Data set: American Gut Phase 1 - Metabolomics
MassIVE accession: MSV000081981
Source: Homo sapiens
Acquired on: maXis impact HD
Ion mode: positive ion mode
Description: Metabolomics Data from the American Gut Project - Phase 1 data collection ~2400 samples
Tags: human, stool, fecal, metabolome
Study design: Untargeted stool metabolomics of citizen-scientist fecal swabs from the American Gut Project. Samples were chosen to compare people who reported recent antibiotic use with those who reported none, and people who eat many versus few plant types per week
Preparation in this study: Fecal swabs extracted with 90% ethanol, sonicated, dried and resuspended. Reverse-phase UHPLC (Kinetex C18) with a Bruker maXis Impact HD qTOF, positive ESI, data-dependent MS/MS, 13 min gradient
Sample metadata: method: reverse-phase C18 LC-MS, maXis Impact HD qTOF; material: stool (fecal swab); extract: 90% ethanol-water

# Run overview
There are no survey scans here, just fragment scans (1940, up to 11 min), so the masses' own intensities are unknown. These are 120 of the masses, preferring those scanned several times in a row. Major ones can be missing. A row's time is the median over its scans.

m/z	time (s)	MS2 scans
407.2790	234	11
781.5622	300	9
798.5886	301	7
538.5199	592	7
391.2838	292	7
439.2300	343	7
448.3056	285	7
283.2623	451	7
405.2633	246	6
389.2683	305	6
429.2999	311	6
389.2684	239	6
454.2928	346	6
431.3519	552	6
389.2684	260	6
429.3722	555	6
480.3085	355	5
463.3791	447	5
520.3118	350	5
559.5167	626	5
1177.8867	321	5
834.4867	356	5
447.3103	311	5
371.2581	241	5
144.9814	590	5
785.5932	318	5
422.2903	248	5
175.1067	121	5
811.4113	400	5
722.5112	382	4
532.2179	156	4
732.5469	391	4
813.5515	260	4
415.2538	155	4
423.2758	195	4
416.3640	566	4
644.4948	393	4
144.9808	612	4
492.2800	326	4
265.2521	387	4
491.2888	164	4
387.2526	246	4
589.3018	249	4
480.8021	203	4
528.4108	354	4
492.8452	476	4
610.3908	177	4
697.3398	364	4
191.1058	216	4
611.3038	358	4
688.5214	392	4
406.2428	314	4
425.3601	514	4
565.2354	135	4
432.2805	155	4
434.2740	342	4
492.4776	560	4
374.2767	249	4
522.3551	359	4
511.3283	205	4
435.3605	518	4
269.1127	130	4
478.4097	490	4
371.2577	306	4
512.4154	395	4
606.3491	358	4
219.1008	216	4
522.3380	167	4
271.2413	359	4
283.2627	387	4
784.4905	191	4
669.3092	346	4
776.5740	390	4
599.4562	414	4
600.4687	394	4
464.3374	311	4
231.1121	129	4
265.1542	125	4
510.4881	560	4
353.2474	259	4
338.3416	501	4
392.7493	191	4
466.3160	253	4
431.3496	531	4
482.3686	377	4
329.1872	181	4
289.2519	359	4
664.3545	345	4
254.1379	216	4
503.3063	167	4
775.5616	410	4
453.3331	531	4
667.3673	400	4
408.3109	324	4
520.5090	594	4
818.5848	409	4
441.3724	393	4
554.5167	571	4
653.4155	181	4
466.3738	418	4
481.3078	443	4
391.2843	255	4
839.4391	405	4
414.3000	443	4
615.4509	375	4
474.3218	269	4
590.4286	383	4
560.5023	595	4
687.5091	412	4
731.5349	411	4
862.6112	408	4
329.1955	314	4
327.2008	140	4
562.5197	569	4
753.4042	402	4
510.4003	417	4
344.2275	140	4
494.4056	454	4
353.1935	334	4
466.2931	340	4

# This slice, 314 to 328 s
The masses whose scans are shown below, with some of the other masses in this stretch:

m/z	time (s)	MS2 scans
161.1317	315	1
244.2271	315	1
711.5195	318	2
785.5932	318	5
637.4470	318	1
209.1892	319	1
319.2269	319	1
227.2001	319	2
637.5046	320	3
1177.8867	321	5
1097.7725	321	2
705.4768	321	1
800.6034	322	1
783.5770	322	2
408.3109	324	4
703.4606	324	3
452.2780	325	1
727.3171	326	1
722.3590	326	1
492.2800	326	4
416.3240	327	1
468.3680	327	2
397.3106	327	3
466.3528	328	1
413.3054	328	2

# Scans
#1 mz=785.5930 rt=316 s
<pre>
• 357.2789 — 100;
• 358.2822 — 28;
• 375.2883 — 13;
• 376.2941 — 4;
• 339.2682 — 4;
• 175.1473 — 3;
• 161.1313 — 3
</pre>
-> Ion formula C48H81O8+; adduct and structure open.

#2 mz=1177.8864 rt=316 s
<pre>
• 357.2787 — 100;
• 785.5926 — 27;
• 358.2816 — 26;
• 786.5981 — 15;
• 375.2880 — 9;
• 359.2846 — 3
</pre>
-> Best ion formula, uncertain: C71H122N2O9P+. A better scan would help confirm this.
Annotated peaks:
- 357.2787 C24H37O2+
- 375.2880 C24H39O3+

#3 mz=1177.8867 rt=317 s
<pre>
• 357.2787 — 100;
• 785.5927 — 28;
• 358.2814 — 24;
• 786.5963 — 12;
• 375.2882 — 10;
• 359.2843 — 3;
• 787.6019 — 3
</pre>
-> Best ion formula, uncertain: C71H122N2O9P+. A better scan would help confirm this.
Annotated peaks:
- 357.2787 C24H37O2+
- 375.2882 C24H39O3+

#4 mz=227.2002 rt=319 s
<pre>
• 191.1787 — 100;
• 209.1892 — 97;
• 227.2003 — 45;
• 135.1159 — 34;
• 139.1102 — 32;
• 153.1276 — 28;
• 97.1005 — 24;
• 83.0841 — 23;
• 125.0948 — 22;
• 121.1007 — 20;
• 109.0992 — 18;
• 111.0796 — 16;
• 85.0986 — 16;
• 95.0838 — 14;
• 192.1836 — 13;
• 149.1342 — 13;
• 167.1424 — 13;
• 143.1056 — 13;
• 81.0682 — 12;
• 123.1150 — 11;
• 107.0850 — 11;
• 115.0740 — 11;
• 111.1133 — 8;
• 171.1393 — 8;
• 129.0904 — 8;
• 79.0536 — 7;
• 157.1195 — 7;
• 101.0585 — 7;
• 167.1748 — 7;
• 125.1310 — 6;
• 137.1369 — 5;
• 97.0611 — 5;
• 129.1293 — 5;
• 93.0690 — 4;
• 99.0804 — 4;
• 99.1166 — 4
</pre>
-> Tentatively delta-Tetradecalactone, CCCCCCCCCC1CCCC(=O)O1 or a related isomer (C14H26O2, [M+H]+).
Possible structures for C14H26O2 [M+H]+ (probability):
- delta-Tetradecalactone, CCCCCCCCCC1CCCC(=O)O1 (0.36)
- gamma-Tetradecalactone, CCCCCCCCCCC1CCC(=O)O1 (0.07)
- 8-heptyloxocan-2-one, CCCCCCCC1CCCCCC(=O)O1 (0.04)
- not listed (0.53)
Annotated peaks:
- 79.0536 C6H7+
- 93.0690 C7H9+
- 97.1005 C7H13+
- 99.0804 C6H11O+
- 101.0585 C5H9O2+
- 107.0850 C8H11+
- 111.0796 C7H11O+
- 115.0740 C6H11O2+
- 121.1007 C9H13+
- 125.0948 C8H13O+
- 125.1310 C9H17+
- 129.0904 C7H13O2+ (C7H14 lost)
- 139.1102 C9H15O+ (C5H12O lost)
- 143.1056 C8H15O2+ (C6H12 lost)
- 167.1424 C11H19O+ (C3H8O lost)
- 191.1787 C14H23+ (2 H2O lost)
- 209.1892 C14H25O+ (H2O lost)
- 227.2003 C14H27O2+ precursor

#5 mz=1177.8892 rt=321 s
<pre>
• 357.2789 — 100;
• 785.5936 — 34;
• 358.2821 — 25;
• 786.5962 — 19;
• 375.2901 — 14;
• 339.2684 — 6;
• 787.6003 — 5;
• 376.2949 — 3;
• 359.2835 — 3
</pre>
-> Best ion formula, uncertain: C71H122N2O9P+. A better scan would help confirm this.

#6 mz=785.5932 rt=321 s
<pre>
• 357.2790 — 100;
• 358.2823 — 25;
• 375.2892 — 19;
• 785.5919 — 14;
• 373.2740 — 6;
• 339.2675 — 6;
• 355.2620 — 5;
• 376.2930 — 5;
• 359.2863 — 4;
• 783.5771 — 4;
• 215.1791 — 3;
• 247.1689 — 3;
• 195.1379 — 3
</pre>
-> Ion formula C48H81O8+; adduct and structure open. A better scan would help confirm this.

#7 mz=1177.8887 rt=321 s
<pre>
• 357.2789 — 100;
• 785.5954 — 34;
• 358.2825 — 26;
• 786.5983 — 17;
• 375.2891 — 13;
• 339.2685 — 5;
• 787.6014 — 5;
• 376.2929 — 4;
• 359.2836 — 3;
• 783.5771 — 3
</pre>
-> Best ion formula, uncertain: C71H122N2O9P+. A better scan would help confirm this.

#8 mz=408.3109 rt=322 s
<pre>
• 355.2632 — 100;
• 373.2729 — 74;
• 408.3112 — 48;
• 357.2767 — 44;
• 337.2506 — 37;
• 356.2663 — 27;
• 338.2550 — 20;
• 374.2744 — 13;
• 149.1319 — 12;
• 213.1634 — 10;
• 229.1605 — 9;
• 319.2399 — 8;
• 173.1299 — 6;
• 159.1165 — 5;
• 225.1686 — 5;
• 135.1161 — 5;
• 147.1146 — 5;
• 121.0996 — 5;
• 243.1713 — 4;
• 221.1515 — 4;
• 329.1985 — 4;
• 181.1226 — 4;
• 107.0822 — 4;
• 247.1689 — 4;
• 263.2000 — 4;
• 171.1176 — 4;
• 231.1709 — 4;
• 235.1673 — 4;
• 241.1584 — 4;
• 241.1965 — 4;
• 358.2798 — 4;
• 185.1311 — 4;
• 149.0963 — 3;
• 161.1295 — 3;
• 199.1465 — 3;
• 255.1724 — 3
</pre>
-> Ion formula C24H42NO4+; adduct and structure open. Class: Steroids and steroid derivatives. A better scan would help confirm this.
Annotated peaks:
- 121.0996 C9H13+
- 135.1161 C10H15+
- 149.1319 C11H17+
- 159.1165 C12H15+
- 213.1634 C16H21+
- 221.1515 C14H21O2+
- 319.2399 C24H31+
- 337.2506 C24H33O+
- 355.2632 C24H35O2+ (2 H2O + NH3 lost)
- 373.2729 C24H37O3+ (H2O + NH3 lost)
- 408.3112 C24H42NO4+ precursor

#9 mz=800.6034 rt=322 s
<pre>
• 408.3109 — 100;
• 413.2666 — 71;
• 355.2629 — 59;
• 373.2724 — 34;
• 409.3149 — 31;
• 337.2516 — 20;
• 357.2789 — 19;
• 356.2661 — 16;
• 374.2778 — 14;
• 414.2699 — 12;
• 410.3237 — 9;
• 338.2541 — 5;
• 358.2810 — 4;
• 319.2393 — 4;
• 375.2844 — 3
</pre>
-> Best ion formula, uncertain: C48H82NO8+.
Possible structures for C48H78O8 [M+NH4]+ (probability):
- CC(CCC(=O)O)C1CCC2C3C(O)CC4CC(OC(=O)CCC(C)C5CCC6C7C(O)CC8CC(O)CCC8(C)C7CC(O)C56C)CCC4(C)C3CCC12C (0.31)
- CC(CCC(=O)OC1CCC2(C)C(C1)CC(O)C1C2CC(O)C2(C)C(C(C)CCC(=O)O)CCC12)C1CCC2C3C(O)CC4CC(O)CCC4(C)C3CCC12C (0.11)
- CC(CCC(=O)OC1CCC2(C)C(C1)CC(O)C1C2CC(O)C2(C)C(C(C)CCC(=O)O)CCC12)C1CCC2C3CCC4CC(O)CCC4(C)C3CC(O)C12C (0.08)
- not listed (0.50)
Annotated peaks:
- 337.2516 C24H33O+
- 355.2629 C24H35O2+
- 373.2724 C24H37O3+
- 410.3237 C24H44NO4+
- 413.2666 C26H37O4+

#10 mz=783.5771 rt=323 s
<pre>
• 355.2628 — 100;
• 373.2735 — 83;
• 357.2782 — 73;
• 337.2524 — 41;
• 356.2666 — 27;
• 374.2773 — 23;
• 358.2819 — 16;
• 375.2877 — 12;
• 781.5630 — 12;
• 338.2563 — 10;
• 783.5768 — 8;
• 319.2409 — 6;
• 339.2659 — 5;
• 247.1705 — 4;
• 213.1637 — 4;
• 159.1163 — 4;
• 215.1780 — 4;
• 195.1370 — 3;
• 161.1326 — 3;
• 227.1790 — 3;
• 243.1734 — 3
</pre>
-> Tentatively CC(CCC(=O)O)C1CCC2C3C(O)CC4CC(OC(=O)CCC(C)C5CCC6C7C(O)CC8CC(O)CCC8(C)C7CC(O)C56C)CCC4(C)C3CCC12C or a related isomer (C48H78O8, [M+H]+).
Possible structures for C48H78O8 [M+H]+ (probability):
- CC(CCC(=O)O)C1CCC2C3C(O)CC4CC(OC(=O)CCC(C)C5CCC6C7C(O)CC8CC(O)CCC8(C)C7CC(O)C56C)CCC4(C)C3CCC12C (0.38)
- CC(CCC(=O)OC1CCC2(C)C(C1)CC(O)C1C2CC(O)C2(C)C(C(C)CCC(=O)O)CCC12)C1CCC2C3CCC4CC(O)CCC4(C)C3CC(O)C12C (0.10)
- CC(CCC(=O)OC1CCC2(C)C(C1)CC(O)C1C2CC(O)C2(C)C(C(C)CCC(=O)O)CCC12)C1CCC2C3C(O)CC4CC(O)CCC4(C)C3CCC12C (0.07)
- not listed (0.45)
Annotated peaks:
- 319.2409 C24H31+
- 337.2524 C24H33O+
- 339.2659 C24H35O+
- 355.2628 C24H35O2+
- 357.2782 C24H37O2+
- 373.2735 C24H37O3+
- 375.2877 C24H39O3+
- 783.5768 C48H79O8+ precursor

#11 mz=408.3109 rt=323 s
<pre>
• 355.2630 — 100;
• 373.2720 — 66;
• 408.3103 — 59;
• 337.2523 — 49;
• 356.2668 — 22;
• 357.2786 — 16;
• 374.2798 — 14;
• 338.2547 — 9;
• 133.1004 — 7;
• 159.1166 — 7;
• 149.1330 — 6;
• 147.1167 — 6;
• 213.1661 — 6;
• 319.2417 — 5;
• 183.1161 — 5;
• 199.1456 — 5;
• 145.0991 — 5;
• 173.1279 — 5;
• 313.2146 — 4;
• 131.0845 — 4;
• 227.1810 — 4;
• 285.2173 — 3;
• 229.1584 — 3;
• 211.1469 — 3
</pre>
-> Tentatively 7alpha-hydroxy-3-oxo-5beta-cholan-24-oate, CC(CCC(=O)O)C1CCC2C3C(O)CC4CC(=O)CCC4(C)C3CCC12C or a related isomer (C24H38O4, [M+NH4]+). Class: Steroids and steroid derivatives.
Possible structures for C24H38O4 [M+NH4]+ (probability):
- 7alpha-hydroxy-3-oxo-5beta-cholan-24-oate, CC(CCC(=O)O)C1CCC2C3C(O)CC4CC(=O)CCC4(C)C3CCC12C (0.40)
- 12alpha-hydroxy-3-oxo-5beta-cholan-24-oate, CC(CCC(=O)O)C1CCC2C3CCC4CC(=O)CCC4(C)C3CC(O)C12C (0.24)
- 3beta-Hydroxy-11-oxo-5beta-cholan-24-oic Acid, CC(CCC(=O)O)C1CCC2C3CCC4CC(O)CCC4(C)C3C(=O)CC12C (0.06)
- CC(CCC(=O)O)C1CCC2C3CC(=O)C4CC(O)CCC4(C)C3CCC12C (0.05)
- not listed (0.25)
Annotated peaks:
- 133.1004 C10H13+
- 147.1167 C11H15+
- 159.1166 C12H15+
- 183.1161 C14H15+
- 313.2146 C21H29O2+
- 319.2417 C24H31+
- 337.2523 C24H33O+
- 355.2630 C24H35O2+ (2 H2O + NH3 lost)
- 373.2720 C24H37O3+ (H2O + NH3 lost)
- 374.2798 C24H38O3+•
- 408.3103 C24H42NO4+ precursor

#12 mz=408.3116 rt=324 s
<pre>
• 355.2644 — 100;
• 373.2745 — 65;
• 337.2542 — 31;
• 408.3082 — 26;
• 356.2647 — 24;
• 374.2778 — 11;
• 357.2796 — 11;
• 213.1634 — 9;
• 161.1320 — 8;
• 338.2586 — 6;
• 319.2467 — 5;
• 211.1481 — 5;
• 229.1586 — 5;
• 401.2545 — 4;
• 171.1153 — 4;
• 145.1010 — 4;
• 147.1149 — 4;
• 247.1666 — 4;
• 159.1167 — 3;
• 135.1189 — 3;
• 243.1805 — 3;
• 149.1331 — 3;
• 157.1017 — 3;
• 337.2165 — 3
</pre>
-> Ion formula C24H42NO4+; adduct and structure open. A better scan would help confirm this.

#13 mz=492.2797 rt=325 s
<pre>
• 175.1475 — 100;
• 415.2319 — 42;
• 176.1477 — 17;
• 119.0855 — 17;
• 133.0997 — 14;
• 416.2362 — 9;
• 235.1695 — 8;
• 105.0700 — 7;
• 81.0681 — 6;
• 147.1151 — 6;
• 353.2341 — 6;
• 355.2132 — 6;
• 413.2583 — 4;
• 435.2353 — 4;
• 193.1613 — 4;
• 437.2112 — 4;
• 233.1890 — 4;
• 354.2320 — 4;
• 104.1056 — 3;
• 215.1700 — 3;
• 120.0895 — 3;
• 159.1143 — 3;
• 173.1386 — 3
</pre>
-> Ion C23H42NO10+, likely [M+NH4]+ of C23H38O10; structure open.
Possible structures for C23H38O10 [M+NH4]+ (probability):
- (4,6,7,9-tetraacetyloxy-5-propyldecan-2-yl) acetate, CCCC(C(CC(C)OC(C)=O)OC(C)=O)C(OC(C)=O)C(CC(C)OC(C)=O)OC(C)=O (0.09)
- CCCC(CC(CC(CC(CC(C)OC(C)=O)OC(C)=O)OC(C)=O)OC(C)=O)OC(C)=O (in silico) (0.05)
- not listed (0.86)
Annotated peaks:
- 105.0700 C8H9+
- 119.0855 C9H11+
- 133.0997 C10H13+
- 147.1151 C11H15+
- 175.1475 C13H19+
- 415.2319 C21H35O8+ (C2H7NO2 lost)

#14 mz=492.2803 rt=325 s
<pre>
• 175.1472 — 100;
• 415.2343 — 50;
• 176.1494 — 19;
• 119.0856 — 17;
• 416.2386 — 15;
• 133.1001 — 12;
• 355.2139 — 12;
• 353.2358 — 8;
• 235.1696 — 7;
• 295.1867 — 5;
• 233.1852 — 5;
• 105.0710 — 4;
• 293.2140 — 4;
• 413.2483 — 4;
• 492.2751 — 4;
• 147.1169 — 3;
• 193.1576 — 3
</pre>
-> Ion C23H42NO10+, likely [M+NH4]+ of C23H38O10; structure open. A better scan would help confirm this.
Annotated peaks:
- 119.0856 C9H11+
- 133.1001 C10H13+
- 175.1472 C13H19+
- 355.2139 C22H29NO3+•
- 492.2751 C23H42NO10+ precursor

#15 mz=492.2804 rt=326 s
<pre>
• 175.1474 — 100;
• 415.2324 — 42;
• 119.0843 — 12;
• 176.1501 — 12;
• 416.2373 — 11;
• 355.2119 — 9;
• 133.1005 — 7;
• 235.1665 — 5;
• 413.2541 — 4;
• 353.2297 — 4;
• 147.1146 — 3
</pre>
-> Ion C23H42NO10+, likely [M+NH4]+ of C23H38O10; structure open. Class: Carboxylic acids and derivatives.
Possible structures for C23H38O10 [M+NH4]+ (probability):
- (4,6,7,9-tetraacetyloxy-5-propyldecan-2-yl) acetate, CCCC(C(CC(C)OC(C)=O)OC(C)=O)C(OC(C)=O)C(CC(C)OC(C)=O)OC(C)=O (0.09)
- CCCC(CC(CC(CC(CC(C)OC(C)=O)OC(C)=O)OC(C)=O)OC(C)=O)OC(C)=O (in silico) (0.05)
- not listed (0.86)
Annotated peaks:
- 119.0843 C9H11+
- 133.1005 C10H13+
- 175.1474 C13H19+
- 415.2324 C21H35O8+ (C2H7NO2 lost)

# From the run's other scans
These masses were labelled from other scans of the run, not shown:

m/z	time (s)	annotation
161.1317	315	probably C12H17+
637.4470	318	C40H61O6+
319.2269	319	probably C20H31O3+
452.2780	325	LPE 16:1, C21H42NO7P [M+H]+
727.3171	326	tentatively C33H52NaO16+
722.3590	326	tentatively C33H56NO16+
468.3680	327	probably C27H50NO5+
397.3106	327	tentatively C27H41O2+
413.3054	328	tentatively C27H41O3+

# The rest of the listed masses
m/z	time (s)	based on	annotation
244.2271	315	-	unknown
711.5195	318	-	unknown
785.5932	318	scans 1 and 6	probably C48H81O8+
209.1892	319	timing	probably [M+H-H2O]+ of the molecule that gives 227.2001 (tentatively delta-Tetradecalactone or an isomer)
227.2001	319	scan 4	tentatively delta-Tetradecalactone or an isomer, C14H26O2 [M+H]+
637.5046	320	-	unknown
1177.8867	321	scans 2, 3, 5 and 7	tentatively C71H122N2O9P+
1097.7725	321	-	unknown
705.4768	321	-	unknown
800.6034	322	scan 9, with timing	probably [M+NH4]+ of the molecule that gives 783.5770 (C48H78O8)
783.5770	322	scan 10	tentatively CC(CCC(=O)O)C1CCC2C3C(O)CC4CC(OC(=O)CCC(C)C5CCC6C7C(O)CC8CC(O)CCC8(C)C7CC(O)C56C)CCC4(C)C3CCC12C or an isomer, C48H78O8 [M+H]+
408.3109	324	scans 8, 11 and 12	tentatively 7alpha-hydroxy-3-oxo-5beta-cholan-24-oate or an isomer, C24H38O4 [M+NH4]+
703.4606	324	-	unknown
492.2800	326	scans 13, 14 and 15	probably C23H38O10 [M+NH4]+
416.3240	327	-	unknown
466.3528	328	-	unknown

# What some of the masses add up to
- At 319 s, 2 masses probably come from one molecule, tentatively delta-Tetradecalactone or an isomer (C14H26O2): 227.2001 [M+H]+ and 209.1892 [M+H-H2O]+.
- At 322 s, 2 masses probably come from one molecule, tentatively CC(CCC(=O)O)C1CCC2C3C(O)CC4CC(OC(=O)CCC(C)C5CCC6C7C(O)CC8CC(O)CCC8(C)C7CC(O)C56C)CCC4(C)C3CCC12C or an isomer (C48H78O8): 783.5770 [M+H]+ and 800.6034 [M+NH4]+.